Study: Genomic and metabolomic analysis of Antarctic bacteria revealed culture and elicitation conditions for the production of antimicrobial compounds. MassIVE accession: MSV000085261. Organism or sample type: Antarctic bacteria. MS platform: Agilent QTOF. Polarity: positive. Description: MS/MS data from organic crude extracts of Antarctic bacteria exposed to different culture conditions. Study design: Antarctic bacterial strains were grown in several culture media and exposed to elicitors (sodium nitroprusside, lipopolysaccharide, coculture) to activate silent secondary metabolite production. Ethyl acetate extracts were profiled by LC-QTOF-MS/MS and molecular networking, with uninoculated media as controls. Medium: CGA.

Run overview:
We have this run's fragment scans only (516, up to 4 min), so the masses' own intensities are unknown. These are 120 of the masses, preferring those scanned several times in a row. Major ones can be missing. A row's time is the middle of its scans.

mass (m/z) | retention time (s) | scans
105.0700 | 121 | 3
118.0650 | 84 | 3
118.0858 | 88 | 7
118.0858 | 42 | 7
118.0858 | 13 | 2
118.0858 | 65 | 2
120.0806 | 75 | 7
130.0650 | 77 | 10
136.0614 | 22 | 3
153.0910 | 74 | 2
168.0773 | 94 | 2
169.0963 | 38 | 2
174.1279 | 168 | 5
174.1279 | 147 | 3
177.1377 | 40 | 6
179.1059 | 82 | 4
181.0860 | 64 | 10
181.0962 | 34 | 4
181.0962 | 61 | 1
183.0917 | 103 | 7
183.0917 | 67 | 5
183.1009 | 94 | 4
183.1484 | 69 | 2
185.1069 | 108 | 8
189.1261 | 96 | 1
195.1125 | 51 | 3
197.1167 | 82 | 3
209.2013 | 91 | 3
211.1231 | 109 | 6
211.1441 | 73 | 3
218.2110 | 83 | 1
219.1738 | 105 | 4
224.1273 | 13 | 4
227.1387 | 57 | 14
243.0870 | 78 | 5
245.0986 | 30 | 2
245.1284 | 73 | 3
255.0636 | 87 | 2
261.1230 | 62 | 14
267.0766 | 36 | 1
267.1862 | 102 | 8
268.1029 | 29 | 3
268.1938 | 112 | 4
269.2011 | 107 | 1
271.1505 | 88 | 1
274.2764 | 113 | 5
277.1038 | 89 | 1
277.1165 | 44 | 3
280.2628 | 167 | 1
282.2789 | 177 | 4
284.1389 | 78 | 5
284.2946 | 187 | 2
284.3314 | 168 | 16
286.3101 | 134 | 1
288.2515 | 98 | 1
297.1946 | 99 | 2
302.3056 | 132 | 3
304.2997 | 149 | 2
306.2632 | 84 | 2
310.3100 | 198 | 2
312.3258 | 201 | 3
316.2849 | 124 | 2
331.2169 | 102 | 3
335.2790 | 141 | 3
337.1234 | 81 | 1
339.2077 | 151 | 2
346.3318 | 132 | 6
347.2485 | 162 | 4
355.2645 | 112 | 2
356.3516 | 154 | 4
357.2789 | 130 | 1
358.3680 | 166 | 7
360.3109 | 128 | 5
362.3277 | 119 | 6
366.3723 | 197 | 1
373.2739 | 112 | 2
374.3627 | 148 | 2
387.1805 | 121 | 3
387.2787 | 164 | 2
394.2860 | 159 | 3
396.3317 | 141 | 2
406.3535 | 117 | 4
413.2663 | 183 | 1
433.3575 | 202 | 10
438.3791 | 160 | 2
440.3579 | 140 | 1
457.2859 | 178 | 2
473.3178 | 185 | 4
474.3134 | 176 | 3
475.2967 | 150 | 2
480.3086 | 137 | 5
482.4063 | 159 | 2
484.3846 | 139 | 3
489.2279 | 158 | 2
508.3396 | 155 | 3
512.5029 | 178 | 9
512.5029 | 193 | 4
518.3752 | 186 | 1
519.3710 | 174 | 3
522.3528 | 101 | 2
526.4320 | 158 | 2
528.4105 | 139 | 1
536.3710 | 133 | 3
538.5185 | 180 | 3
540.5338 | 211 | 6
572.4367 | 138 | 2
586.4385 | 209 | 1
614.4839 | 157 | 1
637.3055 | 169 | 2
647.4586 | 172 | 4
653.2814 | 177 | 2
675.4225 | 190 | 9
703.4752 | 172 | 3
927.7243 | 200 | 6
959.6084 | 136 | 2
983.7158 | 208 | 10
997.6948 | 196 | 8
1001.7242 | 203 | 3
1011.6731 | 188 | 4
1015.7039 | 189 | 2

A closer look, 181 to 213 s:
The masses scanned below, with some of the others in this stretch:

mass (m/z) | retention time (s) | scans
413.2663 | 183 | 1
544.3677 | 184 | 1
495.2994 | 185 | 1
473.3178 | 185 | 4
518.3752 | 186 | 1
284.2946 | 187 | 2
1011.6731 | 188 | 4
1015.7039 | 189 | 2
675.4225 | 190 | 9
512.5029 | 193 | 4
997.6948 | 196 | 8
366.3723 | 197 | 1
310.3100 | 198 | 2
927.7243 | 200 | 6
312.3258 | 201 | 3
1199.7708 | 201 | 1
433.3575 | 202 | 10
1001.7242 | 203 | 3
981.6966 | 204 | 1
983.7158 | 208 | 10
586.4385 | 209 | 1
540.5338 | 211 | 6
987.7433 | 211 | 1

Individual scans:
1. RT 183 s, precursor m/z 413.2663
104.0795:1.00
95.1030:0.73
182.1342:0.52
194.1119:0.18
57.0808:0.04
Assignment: Best ion formula, uncertain: C24H38NaO4+. A better scan would help confirm this. Much of the strong signal is not assigned to this ion.

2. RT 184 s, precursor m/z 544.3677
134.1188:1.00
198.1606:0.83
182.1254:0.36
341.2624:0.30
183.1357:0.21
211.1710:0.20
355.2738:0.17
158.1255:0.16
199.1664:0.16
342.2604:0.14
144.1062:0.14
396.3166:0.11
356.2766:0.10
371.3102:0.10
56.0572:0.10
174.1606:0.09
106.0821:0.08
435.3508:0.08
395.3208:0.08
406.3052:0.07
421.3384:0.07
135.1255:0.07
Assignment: Best ion formula, uncertain: C38H46N3+. A better scan would help confirm this. Much of the strong signal is not assigned to this ion.

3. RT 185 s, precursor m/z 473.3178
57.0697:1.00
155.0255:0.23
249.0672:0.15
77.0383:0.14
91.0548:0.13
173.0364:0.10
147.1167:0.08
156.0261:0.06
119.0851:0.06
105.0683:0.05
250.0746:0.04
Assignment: Ion formula C29H46O3P+; adduct and structure open. Likely class: Benzene and substituted derivatives.
Peak formulas, by exact mass: 57.0697: C4H9+ | 77.0383: C6H5+ | 91.0548: C7H7+ | 105.0683: C8H9+ | 119.0851: C9H11+ | 147.1167: C11H15+

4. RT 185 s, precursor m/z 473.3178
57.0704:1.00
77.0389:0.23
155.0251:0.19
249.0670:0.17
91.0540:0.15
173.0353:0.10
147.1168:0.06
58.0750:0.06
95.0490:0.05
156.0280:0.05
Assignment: Ion formula C29H46O3P+; adduct and structure open. Likely class: Benzene and substituted derivatives.
Peak formulas, by exact mass: 57.0704: C4H9+ | 77.0389: C6H5+ | 91.0540: C7H7+ | 147.1168: C11H15+ | 173.0353: C7H10O3P+

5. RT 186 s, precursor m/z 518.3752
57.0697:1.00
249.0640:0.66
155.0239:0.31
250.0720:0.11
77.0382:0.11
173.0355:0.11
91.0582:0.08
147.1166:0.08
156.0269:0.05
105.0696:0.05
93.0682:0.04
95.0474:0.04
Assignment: C31H53NO3P+; most likely C31H49O3P as [M+NH4]+. No structure assigned. Likely class: Benzene and substituted derivatives.
Peak formulas, by exact mass: 57.0697: C4H9+ | 77.0382: C6H5+ | 93.0682: C7H9+ | 105.0696: C8H9+ | 147.1166: C11H15+ | 173.0355: C7H10O3P+

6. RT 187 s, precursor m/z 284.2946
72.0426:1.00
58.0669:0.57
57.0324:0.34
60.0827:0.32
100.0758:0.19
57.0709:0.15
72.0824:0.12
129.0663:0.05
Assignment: Ion formula C18H38NO+; adduct and structure open.
Peak formulas, by exact mass: 57.0324: C3H5O+ | 57.0709: C4H9+ | 72.0426: C3H6NO+ | 100.0758: C5H10NO+

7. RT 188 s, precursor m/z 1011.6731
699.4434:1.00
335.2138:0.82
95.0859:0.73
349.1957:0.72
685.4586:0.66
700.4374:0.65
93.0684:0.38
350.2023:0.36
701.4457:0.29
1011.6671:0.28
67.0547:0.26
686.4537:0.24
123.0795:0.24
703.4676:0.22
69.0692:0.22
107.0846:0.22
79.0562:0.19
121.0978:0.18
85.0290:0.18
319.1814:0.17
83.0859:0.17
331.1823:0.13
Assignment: Best ion formula, uncertain: C57H96NaO13+.
Peak formulas, by exact mass: 67.0547: C5H7+ | 69.0692: C5H9+ | 83.0859: C6H11+ | 85.0290: C4H5O2+ | 95.0859: C7H11+ | 107.0846: C8H11+ | 123.0795: C8H11O+ | 1011.6671: C57H96NaO13+ (precursor)

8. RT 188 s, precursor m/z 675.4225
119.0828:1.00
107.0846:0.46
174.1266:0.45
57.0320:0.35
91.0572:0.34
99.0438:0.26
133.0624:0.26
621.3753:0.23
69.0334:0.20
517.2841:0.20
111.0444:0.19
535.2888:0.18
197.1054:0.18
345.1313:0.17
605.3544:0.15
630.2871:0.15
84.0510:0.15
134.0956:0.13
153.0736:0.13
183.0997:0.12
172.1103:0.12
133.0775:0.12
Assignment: Fragments with one fitting formula: 57.0320 C3H5O+. No confident formula. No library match.

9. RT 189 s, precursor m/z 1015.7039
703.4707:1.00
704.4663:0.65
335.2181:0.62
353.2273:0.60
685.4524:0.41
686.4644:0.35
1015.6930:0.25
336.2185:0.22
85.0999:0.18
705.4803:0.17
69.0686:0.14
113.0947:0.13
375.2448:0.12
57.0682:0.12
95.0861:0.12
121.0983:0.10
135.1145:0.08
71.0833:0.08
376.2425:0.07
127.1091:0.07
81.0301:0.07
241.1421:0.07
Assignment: Best ion formula, uncertain: C57H100NaO13+.
Peak formulas, by exact mass: 57.0682: C4H9+ | 69.0686: C5H9+ | 81.0301: C3H6NaO+ | 85.0999: C6H13+ | 95.0861: C7H11+ | 113.0947: C7H13O+ | 1015.6930: C57H100NaO13+ (precursor)

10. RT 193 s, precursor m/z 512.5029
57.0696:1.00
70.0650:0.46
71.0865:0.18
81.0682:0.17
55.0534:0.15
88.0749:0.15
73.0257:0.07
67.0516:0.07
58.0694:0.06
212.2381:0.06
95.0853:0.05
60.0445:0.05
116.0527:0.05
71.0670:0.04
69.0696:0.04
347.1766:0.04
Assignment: Tentative formulas, best first: C32H66NO3+, score 0.80. If C32H66NO3+: fragment formulas: 212.2381 C14H30N+, 95.0853 C7H11+, 88.0749 C4H10NO+, 81.0682 C6H9+, 71.0865 C5H11+, 70.0650 C4H8N+, 69.0696 C5H9+, 60.0445 C2H6NO+, 57.0696 C4H9+, 55.0534 C4H7+. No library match.

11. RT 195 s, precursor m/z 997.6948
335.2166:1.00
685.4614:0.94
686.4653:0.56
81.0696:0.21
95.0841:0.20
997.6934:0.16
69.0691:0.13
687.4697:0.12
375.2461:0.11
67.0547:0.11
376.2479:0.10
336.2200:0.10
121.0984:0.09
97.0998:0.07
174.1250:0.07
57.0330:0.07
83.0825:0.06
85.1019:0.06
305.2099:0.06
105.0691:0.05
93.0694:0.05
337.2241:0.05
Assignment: Best ion formula, uncertain: C57H98NaO12+.
Peak formulas, by exact mass: 57.0330: C3H5O+ | 67.0547: C5H7+ | 69.0691: C5H9+ | 81.0696: C6H9+ | 85.1019: C6H13+ | 93.0694: C7H9+ | 97.0998: C7H13+ | 105.0691: C8H9+ | 335.2166: C18H32NaO4+ | 375.2461: C21H36NaO4+ | 997.6934: C57H98NaO12+ (precursor)

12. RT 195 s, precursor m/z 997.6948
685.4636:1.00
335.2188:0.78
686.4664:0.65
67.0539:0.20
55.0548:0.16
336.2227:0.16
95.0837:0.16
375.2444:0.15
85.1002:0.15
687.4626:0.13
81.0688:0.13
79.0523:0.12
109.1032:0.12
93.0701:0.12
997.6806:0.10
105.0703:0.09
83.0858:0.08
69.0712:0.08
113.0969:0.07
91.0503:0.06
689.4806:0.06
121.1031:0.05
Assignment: Best ion formula, uncertain: C57H98NaO12+.
Peak formulas, by exact mass: 55.0548: C4H7+ | 67.0539: C5H7+ | 69.0712: C5H9+ | 83.0858: C6H11+ | 85.1002: C6H13+ | 93.0701: C7H9+ | 105.0703: C8H9+ | 113.0969: C7H13O+ | 997.6806: C57H98NaO12+ (precursor)

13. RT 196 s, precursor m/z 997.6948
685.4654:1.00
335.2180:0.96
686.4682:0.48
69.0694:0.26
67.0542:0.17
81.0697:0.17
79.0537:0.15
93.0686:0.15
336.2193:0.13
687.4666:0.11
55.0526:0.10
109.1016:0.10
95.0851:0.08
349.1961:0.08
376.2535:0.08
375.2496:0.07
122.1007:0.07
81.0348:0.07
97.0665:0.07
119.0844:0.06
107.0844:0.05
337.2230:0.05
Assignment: Best ion formula, uncertain: C57H98NaO12+.
Peak formulas, by exact mass: 55.0526: C4H7+ | 67.0542: C5H7+ | 69.0694: C5H9+ | 79.0537: C6H7+ | 81.0348: C5H5O+ | 81.0697: C6H9+ | 95.0851: C7H11+ | 109.1016: C8H13+ | 119.0844: C9H11+

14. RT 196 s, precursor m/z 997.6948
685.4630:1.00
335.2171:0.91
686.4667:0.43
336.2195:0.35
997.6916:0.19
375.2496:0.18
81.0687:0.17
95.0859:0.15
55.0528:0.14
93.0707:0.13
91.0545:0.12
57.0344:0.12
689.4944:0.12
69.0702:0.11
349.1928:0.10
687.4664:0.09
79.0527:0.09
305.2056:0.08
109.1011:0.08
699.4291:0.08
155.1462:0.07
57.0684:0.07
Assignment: Best ion formula, uncertain: C57H98NaO12+.
Peak formulas, by exact mass: 55.0528: C4H7+ | 57.0344: C3H5O+ | 57.0684: C4H9+ | 69.0702: C5H9+ | 91.0545: C7H7+ | 93.0707: C7H9+ | 95.0859: C7H11+ | 109.1011: C8H13+ | 305.2056: C17H30NaO3+ | 335.2171: C18H32NaO4+ | 997.6916: C57H98NaO12+ (precursor)

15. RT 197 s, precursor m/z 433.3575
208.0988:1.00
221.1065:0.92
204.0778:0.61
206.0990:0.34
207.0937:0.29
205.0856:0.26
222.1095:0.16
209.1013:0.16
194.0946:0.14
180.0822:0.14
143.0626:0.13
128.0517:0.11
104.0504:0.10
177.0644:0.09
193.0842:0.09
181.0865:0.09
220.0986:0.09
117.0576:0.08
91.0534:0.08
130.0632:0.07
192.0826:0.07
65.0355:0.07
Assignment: No confident formula. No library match.

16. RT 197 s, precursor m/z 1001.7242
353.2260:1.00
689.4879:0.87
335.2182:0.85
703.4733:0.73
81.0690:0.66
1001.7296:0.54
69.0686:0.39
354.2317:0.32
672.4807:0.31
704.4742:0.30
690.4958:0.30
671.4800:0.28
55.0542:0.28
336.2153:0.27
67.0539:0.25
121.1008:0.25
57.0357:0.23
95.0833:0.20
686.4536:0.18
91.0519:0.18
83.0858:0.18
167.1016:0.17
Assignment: Best ion formula, uncertain: C57H102NaO12+.
Peak formulas, by exact mass: 55.0542: C4H7+ | 67.0539: C5H7+ | 69.0686: C5H9+ | 81.0690: C6H9+ | 83.0858: C6H11+ | 121.1008: C9H13+ | 1001.7296: C57H102NaO12+ (precursor)

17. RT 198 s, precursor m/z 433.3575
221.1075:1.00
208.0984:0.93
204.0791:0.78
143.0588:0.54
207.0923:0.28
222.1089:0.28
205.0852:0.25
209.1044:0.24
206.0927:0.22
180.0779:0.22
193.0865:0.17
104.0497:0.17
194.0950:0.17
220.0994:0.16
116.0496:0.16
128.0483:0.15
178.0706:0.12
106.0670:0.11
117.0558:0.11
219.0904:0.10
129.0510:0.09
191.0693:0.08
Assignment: C30H45N2+; most likely C30H44N2 as [M+H]+. No structure assigned.
Peak formulas, by exact mass: 104.0497: C7H6N+ | 116.0496: C8H6N+ | 128.0483: C9H6N+ | 143.0588: C9H7N2+ | 194.0950: C14H12N+ | 204.0791: C15H10N+ | 207.0923: C14H11N2+ | 221.1075: C15H13N2+

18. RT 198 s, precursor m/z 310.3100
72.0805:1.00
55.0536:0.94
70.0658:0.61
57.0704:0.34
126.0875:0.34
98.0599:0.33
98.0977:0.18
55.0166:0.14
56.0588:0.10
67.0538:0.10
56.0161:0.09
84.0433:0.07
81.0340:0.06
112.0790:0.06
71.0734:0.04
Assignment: [M+H]+ of C20H39NO; a weak lead is 1-Hexadecanoylpyrrolidine, CCCCCCCCCCCCCCCC(=O)N1CCCC1 or something close to it. Likely class: Pyrrolidines.
Peak formulas, by exact mass: 55.0166: C3H3O+ | 55.0536: C4H7+ | 57.0704: C4H9+ | 67.0538: C5H7+ | 70.0658: C4H8N+ | 72.0805: C4H10N+ | 81.0340: C5H5O+ | 84.0433: C4H6NO+ | 98.0599: C5H8NO+ | 98.0977: C6H12N+

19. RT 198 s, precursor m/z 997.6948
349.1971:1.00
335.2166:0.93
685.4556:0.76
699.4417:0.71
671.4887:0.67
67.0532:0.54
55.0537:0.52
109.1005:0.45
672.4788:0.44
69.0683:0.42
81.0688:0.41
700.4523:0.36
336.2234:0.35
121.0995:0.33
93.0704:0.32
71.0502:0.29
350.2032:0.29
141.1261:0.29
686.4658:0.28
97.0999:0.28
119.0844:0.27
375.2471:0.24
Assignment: C57H98NaO12+; most likely C57H98O12 as [M+Na]+. No structure assigned. Likely class: Glycerolipids.
Peak formulas, by exact mass: 55.0537: C4H7+ | 69.0683: C5H9+ | 71.0502: C4H7O+ | 93.0704: C7H9+ | 97.0999: C7H13+ | 109.1005: C8H13+ | 119.0844: C9H11+ | 141.1261: C9H17O+ | 335.2166: C18H32NaO4+ | 375.2471: C21H36NaO4+ | 685.4556: C37H65O11+

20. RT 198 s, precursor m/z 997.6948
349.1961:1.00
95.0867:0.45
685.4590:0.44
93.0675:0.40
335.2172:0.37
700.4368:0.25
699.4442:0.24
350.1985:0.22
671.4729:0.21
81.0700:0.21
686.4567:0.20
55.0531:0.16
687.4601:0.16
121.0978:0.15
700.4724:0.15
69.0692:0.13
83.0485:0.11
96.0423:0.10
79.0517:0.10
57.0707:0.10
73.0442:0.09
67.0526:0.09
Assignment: Best ion formula, uncertain: C57H98NaO12+. A better scan would help confirm this.
Peak formulas, by exact mass: 55.0531: C4H7+ | 57.0707: C4H9+ | 69.0692: C5H9+ | 81.0700: C6H9+ | 83.0485: C5H7O+ | 95.0867: C7H11+

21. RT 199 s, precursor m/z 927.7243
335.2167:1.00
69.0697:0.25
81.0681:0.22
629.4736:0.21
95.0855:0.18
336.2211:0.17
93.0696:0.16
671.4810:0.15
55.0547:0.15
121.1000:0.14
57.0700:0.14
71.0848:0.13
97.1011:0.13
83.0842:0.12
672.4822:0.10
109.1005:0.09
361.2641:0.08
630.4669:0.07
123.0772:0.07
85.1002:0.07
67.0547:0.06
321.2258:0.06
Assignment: Best ion formula, uncertain: C55H100NaO9+.
Peak formulas, by exact mass: 55.0547: C4H7+ | 57.0700: C4H9+ | 67.0547: C5H7+ | 69.0697: C5H9+ | 71.0848: C5H11+ | 83.0842: C6H11+ | 85.1002: C6H13+ | 93.0696: C7H9+ | 95.0855: C7H11+ | 97.1011: C7H13+ | 109.1005: C8H13+ | 121.1000: C9H13+ | 123.0772: C6H12NaO+ | 321.2258: C16H33O6+ | 335.2167: C18H32NaO4+ | 671.4810: C39H68NaO7+

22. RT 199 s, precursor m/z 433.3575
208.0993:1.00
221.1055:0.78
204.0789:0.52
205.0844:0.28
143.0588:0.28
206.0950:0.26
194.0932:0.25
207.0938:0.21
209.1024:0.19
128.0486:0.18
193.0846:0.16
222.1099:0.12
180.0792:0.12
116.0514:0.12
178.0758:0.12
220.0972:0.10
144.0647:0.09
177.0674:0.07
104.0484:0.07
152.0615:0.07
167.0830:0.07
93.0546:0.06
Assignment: C30H45N2+; most likely C30H44N2 as [M+H]+. No structure assigned.
Peak formulas, by exact mass: 104.0484: C7H6N+ | 128.0486: C9H6N+ | 143.0588: C9H7N2+ | 180.0792: C13H10N+ | 204.0789: C15H10N+ | 206.0950: C15H12N+ | 221.1055: C15H13N2+

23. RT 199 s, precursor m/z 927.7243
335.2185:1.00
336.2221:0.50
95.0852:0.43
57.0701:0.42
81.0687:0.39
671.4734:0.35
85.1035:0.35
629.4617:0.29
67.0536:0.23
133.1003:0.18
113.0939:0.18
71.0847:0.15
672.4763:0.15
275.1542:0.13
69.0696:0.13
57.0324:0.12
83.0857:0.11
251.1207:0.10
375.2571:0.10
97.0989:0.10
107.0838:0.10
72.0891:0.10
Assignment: Best ion formula, uncertain: C55H100NaO9+.
Peak formulas, by exact mass: 57.0324: C3H5O+ | 57.0701: C4H9+ | 67.0536: C5H7+ | 69.0696: C5H9+ | 71.0847: C5H11+ | 83.0857: C6H11+ | 95.0852: C7H11+ | 133.1003: C10H13+

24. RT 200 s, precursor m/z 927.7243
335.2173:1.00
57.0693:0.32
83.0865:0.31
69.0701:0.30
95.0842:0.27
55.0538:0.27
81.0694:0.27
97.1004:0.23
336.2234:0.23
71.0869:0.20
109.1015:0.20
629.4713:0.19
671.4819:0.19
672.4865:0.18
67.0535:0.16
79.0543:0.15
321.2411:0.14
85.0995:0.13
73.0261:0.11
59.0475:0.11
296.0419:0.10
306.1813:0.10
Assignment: Best ion formula, uncertain: C55H100NaO9+.
Peak formulas, by exact mass: 55.0538: C4H7+ | 57.0693: C4H9+ | 59.0475: C3H7O+ | 67.0535: C5H7+ | 69.0701: C5H9+ | 71.0869: C5H11+ | 79.0543: C6H7+ | 81.0694: C6H9+ | 83.0865: C6H11+ | 85.0995: C6H13+ | 97.1004: C7H13+ | 109.1015: C8H13+ | 671.4819: C39H68NaO7+

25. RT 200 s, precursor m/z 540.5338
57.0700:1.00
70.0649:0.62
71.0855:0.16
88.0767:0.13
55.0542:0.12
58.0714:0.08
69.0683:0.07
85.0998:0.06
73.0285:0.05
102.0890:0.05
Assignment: Tentative formulas, best first: C34H70NO3+, score 0.79. If right, neutral C34H69NO3, [M+H]+. If C34H70NO3+: fragment formulas: 88.0767 C4H10NO+, 85.0998 C6H13+, 73.0285 C3H5O2+, 71.0855 C5H11+, 70.0649 C4H8N+, 69.0683 C5H9+, 57.0700 C4H9+, 55.0542 C4H7+. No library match.

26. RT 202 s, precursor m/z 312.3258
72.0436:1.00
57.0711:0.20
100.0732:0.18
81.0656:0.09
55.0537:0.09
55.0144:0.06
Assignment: C20H42NO+; most likely C20H41NO as [M+H]+. No structure assigned. Likely class: Fatty Acyls.
Peak formulas, by exact mass: 55.0537: C4H7+ | 57.0711: C4H9+ | 72.0436: C3H6NO+
Candidates for C20H41NO [M+H]+, with the chance of each: N,N-dimethyloctadecanamide, CCCCCCCCCCCCCCCCCC(=O)N(C)C: 43% | something else: 57%

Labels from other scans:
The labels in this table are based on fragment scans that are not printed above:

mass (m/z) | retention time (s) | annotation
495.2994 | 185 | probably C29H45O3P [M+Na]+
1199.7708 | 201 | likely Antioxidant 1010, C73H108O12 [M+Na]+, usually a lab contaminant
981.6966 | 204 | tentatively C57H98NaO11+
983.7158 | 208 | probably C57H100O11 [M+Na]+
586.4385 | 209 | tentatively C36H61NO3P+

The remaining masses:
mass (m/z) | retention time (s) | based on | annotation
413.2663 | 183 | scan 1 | tentatively C24H38NaO4+ (the spectrum may be mixed)
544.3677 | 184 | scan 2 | tentatively C38H46N3+ (the spectrum may be mixed)
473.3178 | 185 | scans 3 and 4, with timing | probably [M+H]+ of the molecule that gives 495.2994 (C29H45O3P)
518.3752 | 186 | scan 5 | probably C31H49O3P [M+NH4]+
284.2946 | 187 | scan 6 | C18H38NO+
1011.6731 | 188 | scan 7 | tentatively C57H96NaO13+
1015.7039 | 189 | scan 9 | tentatively C57H100NaO13+
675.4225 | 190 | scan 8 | unlabelled
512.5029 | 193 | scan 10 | unlabelled
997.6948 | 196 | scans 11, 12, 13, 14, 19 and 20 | probably C57H98O12 [M+Na]+
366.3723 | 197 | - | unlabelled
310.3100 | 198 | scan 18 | tentatively 1-Hexadecanoylpyrrolidine or an isomer, C20H39NO [M+H]+
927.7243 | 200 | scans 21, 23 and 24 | tentatively C55H100NaO9+
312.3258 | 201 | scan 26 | probably C20H41NO [M+H]+
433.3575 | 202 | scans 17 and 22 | probably C30H44N2 [M+H]+
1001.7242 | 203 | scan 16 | tentatively C57H102NaO12+
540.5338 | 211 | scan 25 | unlabelled
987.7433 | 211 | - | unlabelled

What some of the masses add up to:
- At 185 s, 2 masses probably come from one molecule, C29H45O3P: 495.2994 [M+Na]+ and 473.3178 [M+H]+.